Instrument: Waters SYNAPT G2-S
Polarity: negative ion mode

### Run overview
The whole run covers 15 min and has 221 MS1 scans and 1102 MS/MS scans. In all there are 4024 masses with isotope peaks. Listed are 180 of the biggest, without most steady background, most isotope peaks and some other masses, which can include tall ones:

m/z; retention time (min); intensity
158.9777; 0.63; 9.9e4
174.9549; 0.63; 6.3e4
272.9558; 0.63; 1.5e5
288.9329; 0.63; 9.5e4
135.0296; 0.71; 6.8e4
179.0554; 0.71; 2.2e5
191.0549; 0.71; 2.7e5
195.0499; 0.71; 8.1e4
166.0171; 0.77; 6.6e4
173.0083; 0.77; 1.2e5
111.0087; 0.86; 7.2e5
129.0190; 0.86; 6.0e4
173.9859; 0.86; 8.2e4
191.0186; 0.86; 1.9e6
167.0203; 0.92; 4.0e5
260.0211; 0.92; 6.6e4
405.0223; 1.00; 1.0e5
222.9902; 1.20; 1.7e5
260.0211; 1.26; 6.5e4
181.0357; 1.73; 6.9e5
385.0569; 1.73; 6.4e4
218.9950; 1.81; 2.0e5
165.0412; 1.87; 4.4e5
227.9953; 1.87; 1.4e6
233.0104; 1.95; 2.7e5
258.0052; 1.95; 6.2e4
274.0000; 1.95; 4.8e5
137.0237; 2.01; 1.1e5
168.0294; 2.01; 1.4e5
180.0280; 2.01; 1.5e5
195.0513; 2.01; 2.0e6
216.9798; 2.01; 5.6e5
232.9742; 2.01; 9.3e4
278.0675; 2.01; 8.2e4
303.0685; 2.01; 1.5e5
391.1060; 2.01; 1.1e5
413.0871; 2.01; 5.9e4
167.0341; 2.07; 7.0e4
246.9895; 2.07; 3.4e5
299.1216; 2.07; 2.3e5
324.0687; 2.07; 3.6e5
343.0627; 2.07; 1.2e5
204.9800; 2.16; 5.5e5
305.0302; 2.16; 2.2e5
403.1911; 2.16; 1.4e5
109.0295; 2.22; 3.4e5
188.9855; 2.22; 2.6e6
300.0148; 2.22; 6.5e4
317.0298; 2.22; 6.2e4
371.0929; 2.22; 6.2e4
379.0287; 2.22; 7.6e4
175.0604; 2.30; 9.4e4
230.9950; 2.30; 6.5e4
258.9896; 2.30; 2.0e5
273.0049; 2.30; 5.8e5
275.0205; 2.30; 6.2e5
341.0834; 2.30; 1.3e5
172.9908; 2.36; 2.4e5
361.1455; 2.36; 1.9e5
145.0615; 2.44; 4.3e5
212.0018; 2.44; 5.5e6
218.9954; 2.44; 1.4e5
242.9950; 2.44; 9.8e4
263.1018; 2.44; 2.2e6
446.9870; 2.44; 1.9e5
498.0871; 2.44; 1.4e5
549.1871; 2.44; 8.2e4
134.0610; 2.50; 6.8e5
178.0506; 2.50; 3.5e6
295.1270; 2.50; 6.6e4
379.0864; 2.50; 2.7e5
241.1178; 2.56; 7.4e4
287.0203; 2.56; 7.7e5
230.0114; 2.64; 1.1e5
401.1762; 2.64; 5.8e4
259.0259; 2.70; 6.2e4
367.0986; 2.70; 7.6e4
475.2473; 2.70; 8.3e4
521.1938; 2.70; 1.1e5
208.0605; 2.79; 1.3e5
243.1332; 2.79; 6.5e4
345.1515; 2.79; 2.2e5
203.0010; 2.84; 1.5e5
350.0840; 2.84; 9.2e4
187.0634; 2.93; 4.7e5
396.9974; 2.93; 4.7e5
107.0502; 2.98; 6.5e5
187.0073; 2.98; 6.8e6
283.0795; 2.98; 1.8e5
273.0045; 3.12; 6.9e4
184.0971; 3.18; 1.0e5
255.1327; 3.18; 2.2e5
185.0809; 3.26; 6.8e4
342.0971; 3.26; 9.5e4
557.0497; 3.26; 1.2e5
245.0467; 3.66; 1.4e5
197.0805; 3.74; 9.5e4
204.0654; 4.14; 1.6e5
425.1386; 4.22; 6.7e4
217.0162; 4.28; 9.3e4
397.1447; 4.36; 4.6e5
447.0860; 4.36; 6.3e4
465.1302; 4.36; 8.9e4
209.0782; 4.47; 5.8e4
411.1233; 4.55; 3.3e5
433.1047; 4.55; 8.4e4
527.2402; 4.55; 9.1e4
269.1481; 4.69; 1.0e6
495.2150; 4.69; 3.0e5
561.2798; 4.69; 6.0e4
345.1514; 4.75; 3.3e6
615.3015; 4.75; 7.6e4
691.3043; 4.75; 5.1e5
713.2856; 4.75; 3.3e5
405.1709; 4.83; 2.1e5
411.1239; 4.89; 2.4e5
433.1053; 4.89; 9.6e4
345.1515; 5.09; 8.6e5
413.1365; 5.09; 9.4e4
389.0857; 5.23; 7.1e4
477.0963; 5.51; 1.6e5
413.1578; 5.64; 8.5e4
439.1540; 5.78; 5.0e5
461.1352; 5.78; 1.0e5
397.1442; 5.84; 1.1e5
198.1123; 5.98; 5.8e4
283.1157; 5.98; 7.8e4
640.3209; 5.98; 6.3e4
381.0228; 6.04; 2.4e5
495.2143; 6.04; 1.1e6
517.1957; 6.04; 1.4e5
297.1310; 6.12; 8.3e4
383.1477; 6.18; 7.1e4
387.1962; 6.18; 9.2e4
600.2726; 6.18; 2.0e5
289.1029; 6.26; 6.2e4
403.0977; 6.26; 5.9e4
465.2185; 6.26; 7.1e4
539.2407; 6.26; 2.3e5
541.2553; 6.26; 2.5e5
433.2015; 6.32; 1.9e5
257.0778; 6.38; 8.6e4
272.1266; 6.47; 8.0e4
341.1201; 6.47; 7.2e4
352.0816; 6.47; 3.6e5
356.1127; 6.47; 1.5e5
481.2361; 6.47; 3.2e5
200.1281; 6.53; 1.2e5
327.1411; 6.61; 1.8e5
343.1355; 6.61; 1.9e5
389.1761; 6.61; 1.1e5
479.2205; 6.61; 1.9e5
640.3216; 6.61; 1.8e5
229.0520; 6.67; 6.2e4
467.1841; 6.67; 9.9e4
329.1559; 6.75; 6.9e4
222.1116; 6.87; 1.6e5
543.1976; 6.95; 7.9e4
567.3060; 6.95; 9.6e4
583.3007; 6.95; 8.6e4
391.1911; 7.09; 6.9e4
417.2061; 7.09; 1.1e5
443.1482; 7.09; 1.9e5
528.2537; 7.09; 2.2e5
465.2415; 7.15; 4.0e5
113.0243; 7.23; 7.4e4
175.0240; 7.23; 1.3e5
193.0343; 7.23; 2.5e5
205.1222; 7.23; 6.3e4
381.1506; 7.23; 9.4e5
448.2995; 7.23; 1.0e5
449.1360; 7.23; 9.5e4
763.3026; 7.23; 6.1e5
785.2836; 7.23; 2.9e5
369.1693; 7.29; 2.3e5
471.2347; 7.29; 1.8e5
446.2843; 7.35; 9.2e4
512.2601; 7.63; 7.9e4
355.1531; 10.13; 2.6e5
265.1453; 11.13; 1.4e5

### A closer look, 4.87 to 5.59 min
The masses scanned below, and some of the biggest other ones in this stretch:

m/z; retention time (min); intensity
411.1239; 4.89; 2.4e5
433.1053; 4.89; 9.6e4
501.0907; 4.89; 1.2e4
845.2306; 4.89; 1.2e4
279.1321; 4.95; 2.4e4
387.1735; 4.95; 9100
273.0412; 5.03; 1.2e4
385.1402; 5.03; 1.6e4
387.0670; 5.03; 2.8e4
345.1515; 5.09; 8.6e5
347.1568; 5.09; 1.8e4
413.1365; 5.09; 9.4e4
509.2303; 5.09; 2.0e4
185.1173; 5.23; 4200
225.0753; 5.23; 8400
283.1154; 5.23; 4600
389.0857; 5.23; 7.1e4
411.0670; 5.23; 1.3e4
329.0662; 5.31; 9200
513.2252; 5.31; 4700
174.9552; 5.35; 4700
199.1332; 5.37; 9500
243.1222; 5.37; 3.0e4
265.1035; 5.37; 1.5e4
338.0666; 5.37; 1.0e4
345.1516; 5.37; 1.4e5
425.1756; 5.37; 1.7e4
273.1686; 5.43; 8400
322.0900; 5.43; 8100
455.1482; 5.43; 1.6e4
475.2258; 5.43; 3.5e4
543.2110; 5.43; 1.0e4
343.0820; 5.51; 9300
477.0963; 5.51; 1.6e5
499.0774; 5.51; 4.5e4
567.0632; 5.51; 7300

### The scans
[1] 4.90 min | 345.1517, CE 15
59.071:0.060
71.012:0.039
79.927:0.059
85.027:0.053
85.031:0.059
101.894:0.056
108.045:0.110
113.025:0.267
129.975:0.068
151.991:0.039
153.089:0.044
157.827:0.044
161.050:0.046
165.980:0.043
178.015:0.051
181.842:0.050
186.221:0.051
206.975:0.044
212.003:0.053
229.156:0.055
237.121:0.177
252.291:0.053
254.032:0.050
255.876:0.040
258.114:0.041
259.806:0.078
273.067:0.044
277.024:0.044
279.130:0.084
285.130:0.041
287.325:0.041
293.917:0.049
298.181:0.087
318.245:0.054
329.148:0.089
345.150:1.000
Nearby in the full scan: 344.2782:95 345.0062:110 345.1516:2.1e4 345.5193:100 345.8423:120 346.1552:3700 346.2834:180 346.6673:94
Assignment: Neutral losses: C2H4O2 to 285.130. Formula: undetermined. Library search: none.

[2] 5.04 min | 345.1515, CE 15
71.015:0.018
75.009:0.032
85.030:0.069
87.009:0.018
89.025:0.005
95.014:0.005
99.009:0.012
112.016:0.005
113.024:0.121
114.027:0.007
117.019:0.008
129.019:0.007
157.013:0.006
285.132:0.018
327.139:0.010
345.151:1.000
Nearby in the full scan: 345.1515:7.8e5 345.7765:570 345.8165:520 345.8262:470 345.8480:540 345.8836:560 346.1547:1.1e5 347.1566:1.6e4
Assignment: Neutral losses: C2H4O2 to 285.132. Formula: undetermined. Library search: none.

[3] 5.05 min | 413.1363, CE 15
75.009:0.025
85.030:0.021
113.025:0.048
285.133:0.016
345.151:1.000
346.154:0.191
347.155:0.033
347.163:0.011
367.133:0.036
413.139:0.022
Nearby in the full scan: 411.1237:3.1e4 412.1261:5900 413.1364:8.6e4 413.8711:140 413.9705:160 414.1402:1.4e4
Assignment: Formula candidates: C18H25N2O7S-, score 0.20. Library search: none.

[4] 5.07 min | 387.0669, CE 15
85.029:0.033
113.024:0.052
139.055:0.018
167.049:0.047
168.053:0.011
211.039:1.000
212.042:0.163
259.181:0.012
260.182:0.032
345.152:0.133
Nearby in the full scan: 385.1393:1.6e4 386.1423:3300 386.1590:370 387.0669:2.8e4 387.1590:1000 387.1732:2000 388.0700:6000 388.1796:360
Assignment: Formula candidates: C14H15N2O11-, score 0.19; C18H15N2O6S-, score 0.09. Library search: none.

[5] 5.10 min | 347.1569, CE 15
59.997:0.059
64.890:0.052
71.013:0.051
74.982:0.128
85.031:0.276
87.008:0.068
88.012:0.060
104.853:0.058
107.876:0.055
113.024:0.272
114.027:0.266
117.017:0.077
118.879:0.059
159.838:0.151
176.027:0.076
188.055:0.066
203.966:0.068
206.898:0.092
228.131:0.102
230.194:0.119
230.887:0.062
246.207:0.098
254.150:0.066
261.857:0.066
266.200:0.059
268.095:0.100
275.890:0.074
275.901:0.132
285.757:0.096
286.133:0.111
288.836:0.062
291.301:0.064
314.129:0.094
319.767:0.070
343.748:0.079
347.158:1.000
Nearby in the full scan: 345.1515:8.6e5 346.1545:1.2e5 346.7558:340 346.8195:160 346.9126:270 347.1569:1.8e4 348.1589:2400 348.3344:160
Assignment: Formula: undetermined. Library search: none.

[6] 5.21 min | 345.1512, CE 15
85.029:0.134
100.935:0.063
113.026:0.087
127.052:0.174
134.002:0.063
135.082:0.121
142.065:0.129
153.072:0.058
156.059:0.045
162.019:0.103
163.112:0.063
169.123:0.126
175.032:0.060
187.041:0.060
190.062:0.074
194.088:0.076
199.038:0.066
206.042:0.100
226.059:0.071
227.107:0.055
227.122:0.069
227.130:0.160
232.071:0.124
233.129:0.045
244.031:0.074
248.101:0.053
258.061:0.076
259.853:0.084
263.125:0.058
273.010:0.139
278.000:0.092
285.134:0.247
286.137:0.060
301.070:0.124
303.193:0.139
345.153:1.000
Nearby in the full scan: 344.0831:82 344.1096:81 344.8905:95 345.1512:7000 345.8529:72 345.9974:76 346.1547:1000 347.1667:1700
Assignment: Formula: undetermined. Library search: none.

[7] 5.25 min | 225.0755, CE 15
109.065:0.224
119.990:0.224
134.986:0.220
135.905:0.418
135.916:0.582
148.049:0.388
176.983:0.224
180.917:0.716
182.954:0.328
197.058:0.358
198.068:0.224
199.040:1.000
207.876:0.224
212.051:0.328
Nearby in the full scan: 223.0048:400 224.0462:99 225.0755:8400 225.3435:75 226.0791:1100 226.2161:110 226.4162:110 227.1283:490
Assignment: Composition C11H13O5-; not identified further. A better scan would help confirm this. Much of the strong signal is not assigned to this ion.

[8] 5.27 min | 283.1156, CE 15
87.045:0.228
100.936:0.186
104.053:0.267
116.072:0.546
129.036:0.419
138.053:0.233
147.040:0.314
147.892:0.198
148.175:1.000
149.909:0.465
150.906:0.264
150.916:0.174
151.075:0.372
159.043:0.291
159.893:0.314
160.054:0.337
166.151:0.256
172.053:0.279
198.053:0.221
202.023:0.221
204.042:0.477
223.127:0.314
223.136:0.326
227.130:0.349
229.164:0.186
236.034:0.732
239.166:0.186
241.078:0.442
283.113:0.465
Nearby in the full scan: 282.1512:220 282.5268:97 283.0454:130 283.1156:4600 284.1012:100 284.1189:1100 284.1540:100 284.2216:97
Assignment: Neutral losses: C5H8O4 to 151.075. Formula: undetermined. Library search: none.

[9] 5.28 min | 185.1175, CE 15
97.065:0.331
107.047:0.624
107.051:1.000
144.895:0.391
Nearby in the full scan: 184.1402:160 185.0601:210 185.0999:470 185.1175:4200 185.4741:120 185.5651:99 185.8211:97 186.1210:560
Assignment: C10H17O3-; most likely C10H18O3 as [M-H]-. No structure assigned.
Annotated peaks:
97.065 = C6H9O- loss of C4H8O2
107.051 = C7H7O-

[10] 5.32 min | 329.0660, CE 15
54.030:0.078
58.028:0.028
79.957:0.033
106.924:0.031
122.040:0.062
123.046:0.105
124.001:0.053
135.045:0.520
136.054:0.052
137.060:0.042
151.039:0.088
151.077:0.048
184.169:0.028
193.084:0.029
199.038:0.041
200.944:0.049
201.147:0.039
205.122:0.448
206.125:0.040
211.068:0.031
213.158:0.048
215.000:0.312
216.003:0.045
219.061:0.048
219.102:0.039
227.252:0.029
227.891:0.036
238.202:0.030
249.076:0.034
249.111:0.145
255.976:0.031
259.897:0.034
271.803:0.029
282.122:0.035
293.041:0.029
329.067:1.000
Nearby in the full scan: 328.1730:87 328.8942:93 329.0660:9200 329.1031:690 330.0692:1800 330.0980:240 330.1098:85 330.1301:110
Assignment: Tentative composition C17H13O7-.
Possible structures for C17H14O7 [M-H]- (probability):
Cc1ccc(OC(=O)Oc2ccc(C)cc2C(=O)O)c(C(=O)O)c1 0.14
Cc1cccc(C(=O)OC(=O)OC(=O)c2cccc(C)c2O)c1O 0.07
none of these 0.79
Annotated peaks:
123.046 = C7H7O2-
135.045 = C8H7O2-
151.039 = C8H7O3-
329.067 = C17H13O7- precursor

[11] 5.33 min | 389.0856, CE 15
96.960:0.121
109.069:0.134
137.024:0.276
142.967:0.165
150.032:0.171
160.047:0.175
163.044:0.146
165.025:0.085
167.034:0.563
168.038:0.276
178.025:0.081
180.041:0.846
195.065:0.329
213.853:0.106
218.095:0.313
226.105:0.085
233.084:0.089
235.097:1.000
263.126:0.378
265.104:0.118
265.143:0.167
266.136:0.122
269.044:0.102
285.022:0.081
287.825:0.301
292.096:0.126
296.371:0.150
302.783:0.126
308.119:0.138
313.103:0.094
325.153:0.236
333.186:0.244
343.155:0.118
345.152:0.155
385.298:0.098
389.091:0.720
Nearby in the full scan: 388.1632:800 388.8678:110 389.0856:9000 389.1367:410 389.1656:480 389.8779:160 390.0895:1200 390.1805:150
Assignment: Formula candidates: C15H21N2O6S2-, score 0.10. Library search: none.

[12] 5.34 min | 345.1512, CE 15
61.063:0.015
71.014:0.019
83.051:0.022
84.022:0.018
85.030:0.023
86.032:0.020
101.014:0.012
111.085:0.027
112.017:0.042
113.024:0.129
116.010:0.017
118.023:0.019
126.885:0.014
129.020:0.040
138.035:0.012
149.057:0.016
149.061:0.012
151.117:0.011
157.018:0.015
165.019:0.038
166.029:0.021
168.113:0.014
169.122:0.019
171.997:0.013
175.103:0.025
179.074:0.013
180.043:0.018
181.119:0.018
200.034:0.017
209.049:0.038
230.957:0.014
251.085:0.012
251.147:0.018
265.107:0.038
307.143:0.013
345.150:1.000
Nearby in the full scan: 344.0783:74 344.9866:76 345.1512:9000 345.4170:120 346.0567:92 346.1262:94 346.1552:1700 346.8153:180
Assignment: Formula: undetermined. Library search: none.

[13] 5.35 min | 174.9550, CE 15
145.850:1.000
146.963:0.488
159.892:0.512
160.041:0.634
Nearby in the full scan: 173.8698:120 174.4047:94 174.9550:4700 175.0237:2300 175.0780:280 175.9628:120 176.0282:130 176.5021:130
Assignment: Tentative composition CH5O6P2-. A better scan would help confirm this. Much of the strong signal is not assigned to this ion.

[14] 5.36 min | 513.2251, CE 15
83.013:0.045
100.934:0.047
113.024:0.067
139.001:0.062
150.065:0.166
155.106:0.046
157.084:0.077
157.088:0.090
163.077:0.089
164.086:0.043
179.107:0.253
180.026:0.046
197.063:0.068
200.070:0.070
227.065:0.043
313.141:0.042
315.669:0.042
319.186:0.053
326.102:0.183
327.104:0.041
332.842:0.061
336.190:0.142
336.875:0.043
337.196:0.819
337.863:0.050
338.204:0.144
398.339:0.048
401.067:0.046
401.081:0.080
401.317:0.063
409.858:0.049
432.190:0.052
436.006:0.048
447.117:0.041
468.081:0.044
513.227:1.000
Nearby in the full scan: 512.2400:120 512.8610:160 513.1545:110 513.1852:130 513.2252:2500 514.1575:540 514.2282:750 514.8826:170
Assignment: Neutral losses: C6H8O6 to 337.196. Formula: undetermined. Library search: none.

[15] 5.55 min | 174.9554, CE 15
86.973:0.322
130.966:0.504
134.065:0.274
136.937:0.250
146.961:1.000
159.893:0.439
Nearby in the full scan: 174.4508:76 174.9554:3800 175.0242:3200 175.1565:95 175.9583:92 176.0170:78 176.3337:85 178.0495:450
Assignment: Tentative composition CH5O6P2-. A better scan would help confirm this. The spectrum may be mixed.
Possible structures for CH6O6P2 [M-H]- (probability):
Medronic acid, O=P(O)(O)CP(=O)(O)O 0.24
none of these 0.76
Annotated peaks:
130.966 = H5O4P2- loss of CO2
146.961 = H5O5P2- loss of CO

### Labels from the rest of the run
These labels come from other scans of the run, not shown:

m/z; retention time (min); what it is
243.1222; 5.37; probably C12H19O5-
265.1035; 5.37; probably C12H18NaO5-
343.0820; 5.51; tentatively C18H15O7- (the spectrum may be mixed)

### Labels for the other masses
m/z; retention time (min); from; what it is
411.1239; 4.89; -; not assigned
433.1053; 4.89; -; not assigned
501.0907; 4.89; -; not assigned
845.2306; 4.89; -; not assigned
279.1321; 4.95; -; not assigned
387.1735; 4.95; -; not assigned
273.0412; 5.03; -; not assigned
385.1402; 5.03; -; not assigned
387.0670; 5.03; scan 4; not assigned
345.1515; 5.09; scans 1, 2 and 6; not assigned
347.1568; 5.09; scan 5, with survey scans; probably an isotope peak of 345.1515
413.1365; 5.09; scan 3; not assigned
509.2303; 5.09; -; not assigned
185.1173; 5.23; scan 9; probably C10H18O3 [M-H]-
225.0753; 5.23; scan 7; probably C11H13O5- (the spectrum may be mixed)
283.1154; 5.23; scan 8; not assigned
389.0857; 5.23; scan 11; not assigned
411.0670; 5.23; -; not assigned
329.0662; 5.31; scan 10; tentatively C17H13O7-
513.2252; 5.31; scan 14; not assigned
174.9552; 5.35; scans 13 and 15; tentatively CH5O6P2- (the spectrum may be mixed)
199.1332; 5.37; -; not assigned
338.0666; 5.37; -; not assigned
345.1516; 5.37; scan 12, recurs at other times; not assigned (perhaps background, or a peak's tail)
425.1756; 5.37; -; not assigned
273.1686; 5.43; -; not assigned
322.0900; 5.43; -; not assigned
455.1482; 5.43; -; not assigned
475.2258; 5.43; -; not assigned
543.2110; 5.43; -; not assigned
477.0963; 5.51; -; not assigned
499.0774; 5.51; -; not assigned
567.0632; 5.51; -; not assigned